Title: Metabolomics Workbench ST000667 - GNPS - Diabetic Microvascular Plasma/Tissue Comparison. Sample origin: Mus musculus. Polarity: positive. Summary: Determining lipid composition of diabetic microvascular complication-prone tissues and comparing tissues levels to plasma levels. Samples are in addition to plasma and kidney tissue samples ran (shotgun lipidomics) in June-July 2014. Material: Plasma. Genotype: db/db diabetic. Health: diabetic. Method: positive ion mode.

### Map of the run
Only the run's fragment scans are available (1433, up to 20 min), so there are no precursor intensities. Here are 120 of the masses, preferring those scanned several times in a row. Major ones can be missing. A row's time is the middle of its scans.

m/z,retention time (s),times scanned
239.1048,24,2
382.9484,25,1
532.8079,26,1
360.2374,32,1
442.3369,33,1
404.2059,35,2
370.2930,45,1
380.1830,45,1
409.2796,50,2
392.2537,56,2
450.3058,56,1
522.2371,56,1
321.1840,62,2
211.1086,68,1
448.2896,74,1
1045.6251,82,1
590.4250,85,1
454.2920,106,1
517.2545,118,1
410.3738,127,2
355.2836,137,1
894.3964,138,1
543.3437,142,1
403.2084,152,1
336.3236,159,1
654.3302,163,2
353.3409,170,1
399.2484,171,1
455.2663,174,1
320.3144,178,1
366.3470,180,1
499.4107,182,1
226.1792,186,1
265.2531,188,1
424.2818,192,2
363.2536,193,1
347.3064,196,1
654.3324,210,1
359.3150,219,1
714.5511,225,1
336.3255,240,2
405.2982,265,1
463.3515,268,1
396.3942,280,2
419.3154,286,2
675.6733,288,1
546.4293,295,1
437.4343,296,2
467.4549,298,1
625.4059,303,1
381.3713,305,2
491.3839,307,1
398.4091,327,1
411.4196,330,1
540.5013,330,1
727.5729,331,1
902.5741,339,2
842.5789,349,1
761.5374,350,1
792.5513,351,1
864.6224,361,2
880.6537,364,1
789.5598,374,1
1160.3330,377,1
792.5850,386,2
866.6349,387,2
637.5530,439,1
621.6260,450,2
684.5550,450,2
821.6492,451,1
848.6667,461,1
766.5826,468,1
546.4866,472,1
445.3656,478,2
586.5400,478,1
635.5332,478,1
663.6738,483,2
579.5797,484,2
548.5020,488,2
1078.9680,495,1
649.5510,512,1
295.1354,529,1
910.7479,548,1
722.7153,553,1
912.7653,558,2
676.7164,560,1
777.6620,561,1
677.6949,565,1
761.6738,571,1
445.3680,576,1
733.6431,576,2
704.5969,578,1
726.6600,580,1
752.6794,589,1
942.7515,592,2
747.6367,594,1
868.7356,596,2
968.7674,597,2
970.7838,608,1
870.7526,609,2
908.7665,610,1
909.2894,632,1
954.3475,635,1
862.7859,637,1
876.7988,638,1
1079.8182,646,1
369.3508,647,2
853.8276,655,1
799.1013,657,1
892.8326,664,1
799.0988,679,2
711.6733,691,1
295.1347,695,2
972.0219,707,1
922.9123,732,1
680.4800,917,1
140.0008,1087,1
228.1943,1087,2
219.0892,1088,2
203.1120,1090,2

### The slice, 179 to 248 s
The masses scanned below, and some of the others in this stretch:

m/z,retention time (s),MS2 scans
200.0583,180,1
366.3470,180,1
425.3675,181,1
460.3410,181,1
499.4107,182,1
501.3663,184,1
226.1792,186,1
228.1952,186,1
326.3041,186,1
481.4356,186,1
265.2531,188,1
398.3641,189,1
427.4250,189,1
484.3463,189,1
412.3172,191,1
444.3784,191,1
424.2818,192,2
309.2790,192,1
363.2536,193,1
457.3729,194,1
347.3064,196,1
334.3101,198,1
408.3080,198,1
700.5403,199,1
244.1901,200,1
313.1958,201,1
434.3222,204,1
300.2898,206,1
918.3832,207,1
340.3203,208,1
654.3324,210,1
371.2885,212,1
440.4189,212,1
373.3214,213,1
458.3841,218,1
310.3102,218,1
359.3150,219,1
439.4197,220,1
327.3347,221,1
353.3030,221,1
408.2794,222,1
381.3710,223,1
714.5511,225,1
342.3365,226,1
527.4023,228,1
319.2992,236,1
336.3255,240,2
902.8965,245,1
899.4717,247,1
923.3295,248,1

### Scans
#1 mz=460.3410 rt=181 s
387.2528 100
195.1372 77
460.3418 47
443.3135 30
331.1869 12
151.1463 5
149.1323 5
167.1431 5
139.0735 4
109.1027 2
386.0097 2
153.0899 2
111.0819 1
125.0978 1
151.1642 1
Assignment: Composition C28H46NO4+; not identified further.
Annotated peaks:
149.1323 C11H17+
167.1431 C11H19O+
195.1372 C12H19O2+
387.2528 C24H35O4+ (loss of C4H11N)
443.3135 C28H43O4+ (loss of NH3)
460.3418 C28H46NO4+ (precursor)

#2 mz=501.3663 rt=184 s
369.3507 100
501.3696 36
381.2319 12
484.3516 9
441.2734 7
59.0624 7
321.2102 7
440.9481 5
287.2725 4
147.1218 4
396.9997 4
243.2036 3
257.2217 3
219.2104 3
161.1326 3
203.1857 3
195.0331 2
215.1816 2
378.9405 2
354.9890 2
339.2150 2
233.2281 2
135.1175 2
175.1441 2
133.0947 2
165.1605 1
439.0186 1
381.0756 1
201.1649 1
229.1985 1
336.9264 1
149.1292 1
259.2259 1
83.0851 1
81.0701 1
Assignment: Tentative composition C30H49N2O4+. This ion alone may not settle the call.
Annotated peaks:
287.2725 C21H35+
369.3507 C27H45+ (loss of C3H4N2O4)
501.3696 C30H49N2O4+ (precursor)

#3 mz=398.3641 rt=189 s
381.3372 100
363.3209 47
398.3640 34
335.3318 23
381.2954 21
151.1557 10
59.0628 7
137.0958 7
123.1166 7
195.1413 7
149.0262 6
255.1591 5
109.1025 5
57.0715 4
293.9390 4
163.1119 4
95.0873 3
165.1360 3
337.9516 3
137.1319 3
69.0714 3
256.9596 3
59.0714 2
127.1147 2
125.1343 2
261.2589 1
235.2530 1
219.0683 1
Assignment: Tentative composition C24H48NO3+. This ion alone may not settle the call.
Annotated peaks:
123.1166 C9H15+
137.0958 C9H13O+
163.1119 C11H15O+
335.3318 C23H43O+ (loss of CH5NO2)
381.3372 C24H45O3+ (loss of NH3)
398.3640 C24H48NO3+ (precursor)

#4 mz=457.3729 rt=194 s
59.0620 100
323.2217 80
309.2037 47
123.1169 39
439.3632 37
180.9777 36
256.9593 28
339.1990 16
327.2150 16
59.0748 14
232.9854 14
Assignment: Precursor loses H2O to 439.3632. Low-mass fragments fit 123.1169 C9H15+. No formula scored well. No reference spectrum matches.

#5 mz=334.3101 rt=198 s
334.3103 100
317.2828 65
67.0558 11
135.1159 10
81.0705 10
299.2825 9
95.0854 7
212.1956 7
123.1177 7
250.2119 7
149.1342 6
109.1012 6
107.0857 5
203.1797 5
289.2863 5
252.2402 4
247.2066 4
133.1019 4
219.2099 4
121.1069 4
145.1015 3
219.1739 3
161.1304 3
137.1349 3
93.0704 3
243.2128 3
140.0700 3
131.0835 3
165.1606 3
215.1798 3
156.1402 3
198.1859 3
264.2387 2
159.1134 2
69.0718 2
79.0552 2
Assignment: Tentative composition C22H40NO+.
Annotated peaks:
81.0705 C6H9+
93.0704 C7H9+
95.0854 C7H11+
107.0857 C8H11+
109.1012 C8H13+
123.1177 C9H15+
133.1019 C10H13+
135.1159 C10H15+ (loss of C12H25NO)
145.1015 C11H13+
203.1797 C15H23+ (loss of C7H17NO)
219.1739 C15H23O+ (loss of C7H17N)
219.2099 C16H27+ (loss of C6H13NO)
247.2066 C17H27O+ (loss of C5H13N)
317.2828 C22H37O+ (loss of NH3)
334.3103 C22H40NO+ (precursor)

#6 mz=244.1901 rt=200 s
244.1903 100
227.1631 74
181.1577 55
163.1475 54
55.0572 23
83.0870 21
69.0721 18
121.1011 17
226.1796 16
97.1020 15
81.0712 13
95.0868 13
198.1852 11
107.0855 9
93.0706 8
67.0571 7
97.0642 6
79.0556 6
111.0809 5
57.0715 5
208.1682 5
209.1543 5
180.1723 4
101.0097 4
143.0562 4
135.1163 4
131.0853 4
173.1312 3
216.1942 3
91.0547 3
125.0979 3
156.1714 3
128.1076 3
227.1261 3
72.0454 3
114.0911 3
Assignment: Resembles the [M+H]+ spectrum of Brassylic acid (O=C(O)CCCCCCCCCCCC(=O)O, m/z 245.1747); the precursor differs by +HN -O. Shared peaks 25, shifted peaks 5. Likely C13H25NO3, observed as [M+H]+. The formula is firmer than the structure.
Annotated peaks:
91.0547 C7H7+
93.0706 C7H9+
97.0642 C6H9O+ (loss of C7H17NO2)
97.1020 C7H13+ (loss of C6H13NO3)
107.0855 C8H11+
111.0809 C7H11O+ (loss of C6H15NO2)
114.0911 C6H12NO+ (loss of C7H14O2)
121.1011 C9H13+
128.1076 C7H14NO+ (loss of C6H12O2)
131.0853 C10H11+
135.1163 C10H15+
163.1475 C12H19+
181.1577 C12H21O+ (loss of CH5NO2)
198.1852 C12H24NO+ (loss of CH2O2)
209.1543 C13H21O2+ (loss of H2O + NH3)
226.1796 C13H24NO2+ (loss of H2O)
227.1631 C13H23O3+ (loss of NH3)
244.1903 C13H26NO3+ (precursor)

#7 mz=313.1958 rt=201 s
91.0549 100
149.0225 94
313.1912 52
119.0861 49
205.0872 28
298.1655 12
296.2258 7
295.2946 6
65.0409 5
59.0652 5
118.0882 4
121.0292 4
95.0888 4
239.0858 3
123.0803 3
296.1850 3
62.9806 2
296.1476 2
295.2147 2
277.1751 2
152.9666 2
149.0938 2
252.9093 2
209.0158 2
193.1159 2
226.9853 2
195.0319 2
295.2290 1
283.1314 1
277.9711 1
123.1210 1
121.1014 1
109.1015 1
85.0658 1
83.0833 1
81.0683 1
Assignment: Low-mass fragments fit 119.0861 C9H11+, 91.0549 C7H7+. Often a marker: 91.0549 (benzyl or tropylium); isomers are possible. No formula scored well. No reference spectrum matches.

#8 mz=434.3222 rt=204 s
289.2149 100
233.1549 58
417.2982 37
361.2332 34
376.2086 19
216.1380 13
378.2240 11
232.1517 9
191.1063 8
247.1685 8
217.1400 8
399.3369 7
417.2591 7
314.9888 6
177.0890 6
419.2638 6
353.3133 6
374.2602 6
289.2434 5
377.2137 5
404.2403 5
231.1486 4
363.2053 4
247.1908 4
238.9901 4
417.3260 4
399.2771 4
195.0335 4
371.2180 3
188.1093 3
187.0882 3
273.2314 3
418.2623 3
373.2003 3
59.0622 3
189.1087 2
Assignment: Precursor loses NH3 to 417.2982. Ranked ion formulas (unconfirmed): C21H44N3O6+, score 0.12. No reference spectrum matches.

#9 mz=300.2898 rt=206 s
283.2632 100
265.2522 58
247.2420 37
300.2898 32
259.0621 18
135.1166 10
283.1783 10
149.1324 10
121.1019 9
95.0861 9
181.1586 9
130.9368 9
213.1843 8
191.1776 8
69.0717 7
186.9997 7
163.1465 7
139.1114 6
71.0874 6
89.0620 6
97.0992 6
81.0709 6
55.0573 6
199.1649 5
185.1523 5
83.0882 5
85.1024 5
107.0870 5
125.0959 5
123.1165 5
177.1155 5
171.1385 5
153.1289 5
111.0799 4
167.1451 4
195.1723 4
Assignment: Composition C18H38NO2+; not identified further.
Annotated peaks:
81.0709 C6H9+
95.0861 C7H11+
111.0799 C7H11O+
121.1019 C9H13+
123.1165 C9H15+
125.0959 C8H13O+
135.1166 C10H15+
139.1114 C9H15O+
149.1324 C11H17+
171.1385 C10H19O2+ (loss of C8H19N)
213.1843 C13H25O2+ (loss of C5H13N)
247.2420 C18H31+ (loss of 2 H2O + NH3)
265.2522 C18H33O+ (loss of H2O + NH3)
283.2632 C18H35O2+ (loss of NH3)
300.2898 C18H38NO2+ (precursor)

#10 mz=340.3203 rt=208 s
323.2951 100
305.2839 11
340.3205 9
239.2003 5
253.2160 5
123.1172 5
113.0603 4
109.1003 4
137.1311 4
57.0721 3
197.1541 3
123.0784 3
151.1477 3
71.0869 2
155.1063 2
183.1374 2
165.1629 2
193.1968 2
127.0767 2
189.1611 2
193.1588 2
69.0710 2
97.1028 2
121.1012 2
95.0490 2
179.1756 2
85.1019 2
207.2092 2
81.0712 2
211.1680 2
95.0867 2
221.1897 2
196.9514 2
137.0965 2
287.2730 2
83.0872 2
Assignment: Composition C21H42NO2+; not identified further.
Annotated peaks:
109.1003 C8H13+
113.0603 C6H9O2+
123.1172 C9H15+
239.2003 C15H27O2+ (loss of C6H15N)
253.2160 C16H29O2+ (loss of C5H13N)
305.2839 C21H37O+ (loss of H2O + NH3)
323.2951 C21H39O2+ (loss of NH3)
340.3205 C21H42NO2+ (precursor)

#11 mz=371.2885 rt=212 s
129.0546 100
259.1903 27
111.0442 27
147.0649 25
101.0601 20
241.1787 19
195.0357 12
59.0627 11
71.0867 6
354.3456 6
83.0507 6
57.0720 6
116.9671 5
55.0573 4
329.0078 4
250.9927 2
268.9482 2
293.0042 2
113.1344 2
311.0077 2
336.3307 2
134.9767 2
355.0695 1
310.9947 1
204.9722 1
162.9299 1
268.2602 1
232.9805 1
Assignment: Low-mass fragments fit 101.0601 C5H9O2+. Ranked ion formulas (unconfirmed): C20H39N2O4+, score 0.45. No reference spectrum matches.

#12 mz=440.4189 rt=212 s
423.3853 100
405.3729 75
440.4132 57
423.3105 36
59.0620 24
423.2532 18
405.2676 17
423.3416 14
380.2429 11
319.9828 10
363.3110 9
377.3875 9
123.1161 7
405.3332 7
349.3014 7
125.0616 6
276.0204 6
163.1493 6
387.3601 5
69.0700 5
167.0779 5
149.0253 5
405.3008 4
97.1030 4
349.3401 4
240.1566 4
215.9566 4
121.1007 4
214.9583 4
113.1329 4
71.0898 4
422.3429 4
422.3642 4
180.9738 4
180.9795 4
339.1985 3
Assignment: Low-mass fragments fit 123.1161 C9H15+, 69.0700 C5H9+. No formula scored well. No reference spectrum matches.

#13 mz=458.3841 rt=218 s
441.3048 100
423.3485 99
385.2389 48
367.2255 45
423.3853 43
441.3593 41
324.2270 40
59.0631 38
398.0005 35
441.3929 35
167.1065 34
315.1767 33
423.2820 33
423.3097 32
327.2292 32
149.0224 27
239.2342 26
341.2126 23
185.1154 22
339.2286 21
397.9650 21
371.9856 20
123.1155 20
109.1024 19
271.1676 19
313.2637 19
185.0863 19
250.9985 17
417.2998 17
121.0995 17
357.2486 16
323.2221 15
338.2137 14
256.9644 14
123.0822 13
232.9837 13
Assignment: Precursor loses NH3 to 441.3593, H2O + NH3 to 423.3485. No formula scored well. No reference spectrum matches.

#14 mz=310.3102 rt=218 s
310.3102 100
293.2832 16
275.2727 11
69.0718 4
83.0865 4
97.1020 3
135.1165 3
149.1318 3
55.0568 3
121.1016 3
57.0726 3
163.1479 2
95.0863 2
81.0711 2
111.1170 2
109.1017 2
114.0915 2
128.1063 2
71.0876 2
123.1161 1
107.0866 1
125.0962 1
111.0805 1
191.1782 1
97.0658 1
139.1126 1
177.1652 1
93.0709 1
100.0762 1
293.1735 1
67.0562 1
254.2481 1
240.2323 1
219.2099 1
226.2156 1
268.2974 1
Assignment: Tentatively the lipid FA 20:1 amide (C20H39NO, [M+H]+).
Annotated peaks:
83.0865 C6H11+
95.0863 C7H11+
97.0658 C6H9O+
97.1020 C7H13+
100.0762 C5H10NO+
109.1017 C8H13+
111.0805 C7H11O+ (loss of C13H29N)
111.1170 C8H15+ (loss of C12H25NO)
114.0915 C6H12NO+ (loss of C14H28)
121.1016 C9H13+
123.1161 C9H15+ (loss of C11H25NO)
125.0962 C8H13O+ (loss of C12H27N)
128.1063 C7H14NO+ (loss of C13H26)
135.1165 C10H15+
139.1126 C9H15O+ (loss of C11H25N)
149.1318 C11H17+
163.1479 C12H19+
226.2156 C14H28NO+ (loss of C6H12)
240.2323 C15H30NO+ (loss of C5H10)
254.2481 C16H32NO+ (loss of C4H8)
275.2727 C20H35+ (loss of H2O + NH3)
293.2832 C20H37O+ (loss of NH3)
310.3102 C20H40NO+ (precursor)

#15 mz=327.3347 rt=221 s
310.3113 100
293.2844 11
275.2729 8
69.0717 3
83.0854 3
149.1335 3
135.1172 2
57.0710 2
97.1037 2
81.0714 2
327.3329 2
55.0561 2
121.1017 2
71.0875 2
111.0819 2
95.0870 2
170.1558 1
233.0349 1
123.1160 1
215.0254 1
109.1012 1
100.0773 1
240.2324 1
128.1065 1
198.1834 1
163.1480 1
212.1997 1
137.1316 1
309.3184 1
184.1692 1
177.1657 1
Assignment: Appears at about the same time as scan 14, and together they fit one molecule, C20H39NO, as [M+H]+ there and [M+NH4]+ here. So this ion is probably C20H43N2O+.
Annotated peaks:
310.3113 C20H40NO+ (loss of NH3)

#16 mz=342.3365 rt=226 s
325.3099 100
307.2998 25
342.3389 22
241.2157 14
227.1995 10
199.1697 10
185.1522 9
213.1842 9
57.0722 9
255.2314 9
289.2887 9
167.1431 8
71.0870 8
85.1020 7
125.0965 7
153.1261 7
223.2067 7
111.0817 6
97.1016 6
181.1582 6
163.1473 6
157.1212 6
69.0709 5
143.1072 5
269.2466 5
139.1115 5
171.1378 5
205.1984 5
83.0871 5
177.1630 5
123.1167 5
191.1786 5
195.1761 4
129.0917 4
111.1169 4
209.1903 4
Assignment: Composition C21H44NO2+; not identified further.
Annotated peaks:
85.1020 C6H13+
97.1016 C7H13+
111.1169 C8H15+
123.1167 C9H15+
125.0965 C8H13O+
129.0917 C7H13O2+
139.1115 C9H15O+
143.1072 C8H15O2+ (loss of C13H29N)
163.1473 C12H19+
167.1431 C11H19O+
171.1378 C10H19O2+ (loss of C11H25N)
177.1630 C13H21+
181.1582 C12H21O+
199.1697 C12H23O2+ (loss of C9H21N)
213.1842 C13H25O2+ (loss of C8H19N)
227.1995 C14H27O2+ (loss of C7H17N)
241.2157 C15H29O2+ (loss of C6H15N)
255.2314 C16H31O2+ (loss of C5H13N)
269.2466 C17H33O2+ (loss of C4H11N)
289.2887 C21H37+ (loss of 2 H2O + NH3)
307.2998 C21H39O+ (loss of H2O + NH3)
325.3099 C21H41O2+ (loss of NH3)
342.3389 C21H44NO2+ (precursor)

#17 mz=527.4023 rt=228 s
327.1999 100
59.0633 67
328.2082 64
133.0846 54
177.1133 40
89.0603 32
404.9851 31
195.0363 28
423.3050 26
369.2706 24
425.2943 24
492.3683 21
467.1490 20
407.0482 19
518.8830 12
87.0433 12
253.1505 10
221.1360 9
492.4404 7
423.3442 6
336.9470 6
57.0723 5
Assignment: Precursor loses H2O + NH3 to 492.3683. Low-mass fragments fit 89.0603 C4H9O2+, 87.0433 C4H7O2+. Often a marker: 89.0603 (polyethylene glycol unit); isomers are possible. No formula scored well. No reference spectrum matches.

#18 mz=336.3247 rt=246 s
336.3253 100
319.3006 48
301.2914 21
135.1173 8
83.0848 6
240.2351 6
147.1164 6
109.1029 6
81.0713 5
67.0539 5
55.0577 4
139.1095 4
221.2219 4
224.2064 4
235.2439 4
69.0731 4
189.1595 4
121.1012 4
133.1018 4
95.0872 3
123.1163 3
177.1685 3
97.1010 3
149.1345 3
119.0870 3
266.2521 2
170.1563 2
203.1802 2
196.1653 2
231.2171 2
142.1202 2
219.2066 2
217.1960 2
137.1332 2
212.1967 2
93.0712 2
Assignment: Composition C22H42NO+; not identified further.
Annotated peaks:
67.0539 C5H7+
83.0848 C6H11+
97.1010 C7H13+
121.1012 C9H13+
123.1163 C9H15+
133.1018 C10H13+
135.1173 C10H15+
137.1332 C10H17+ (loss of C12H25NO)
147.1164 C11H15+
319.3006 C22H39O+ (loss of NH3)
336.3253 C22H42NO+ (precursor)

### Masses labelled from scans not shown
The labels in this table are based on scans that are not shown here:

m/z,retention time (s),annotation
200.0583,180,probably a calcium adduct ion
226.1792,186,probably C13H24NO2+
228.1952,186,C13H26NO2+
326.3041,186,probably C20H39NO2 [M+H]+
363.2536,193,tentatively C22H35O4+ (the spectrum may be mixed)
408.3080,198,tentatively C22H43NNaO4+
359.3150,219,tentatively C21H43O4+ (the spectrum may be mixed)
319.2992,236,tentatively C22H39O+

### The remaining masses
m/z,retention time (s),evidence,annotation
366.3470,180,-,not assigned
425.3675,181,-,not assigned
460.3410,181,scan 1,C28H46NO4+
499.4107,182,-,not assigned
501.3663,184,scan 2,tentatively C30H49N2O4+
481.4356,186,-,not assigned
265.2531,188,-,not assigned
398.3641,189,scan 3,tentatively C24H48NO3+
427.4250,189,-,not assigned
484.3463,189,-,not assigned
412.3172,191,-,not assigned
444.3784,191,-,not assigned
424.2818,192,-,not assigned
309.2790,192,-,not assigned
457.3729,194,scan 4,not assigned
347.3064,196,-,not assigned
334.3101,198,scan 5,tentatively C22H40NO+
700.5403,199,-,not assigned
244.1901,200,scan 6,probably C13H25NO3 [M+H]+
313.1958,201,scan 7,not assigned
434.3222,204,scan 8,not assigned
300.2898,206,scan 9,C18H38NO2+
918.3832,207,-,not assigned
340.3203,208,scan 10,C21H42NO2+
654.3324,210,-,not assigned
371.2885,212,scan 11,not assigned
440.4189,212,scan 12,not assigned
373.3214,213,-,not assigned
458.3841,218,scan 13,not assigned
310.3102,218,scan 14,"tentatively FA 20:1 amide, C20H39NO [M+H]+, usually a lab contaminant"
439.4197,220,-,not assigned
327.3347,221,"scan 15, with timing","probably [M+NH4]+ of the molecule that gives 310.3102 (tentatively FA 20:1 amide), usually a lab contaminant"
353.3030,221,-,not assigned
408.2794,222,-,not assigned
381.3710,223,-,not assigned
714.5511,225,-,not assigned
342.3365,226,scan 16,C21H44NO2+
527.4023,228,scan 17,not assigned
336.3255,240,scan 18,C22H42NO+
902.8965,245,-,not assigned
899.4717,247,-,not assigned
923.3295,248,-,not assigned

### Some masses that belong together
- At 218 s, 2 masses probably come from one molecule, tentatively FA 20:1 amide (C20H39NO), usually a lab contaminant: 310.3102 [M+H]+ and 327.3347 [M+NH4]+.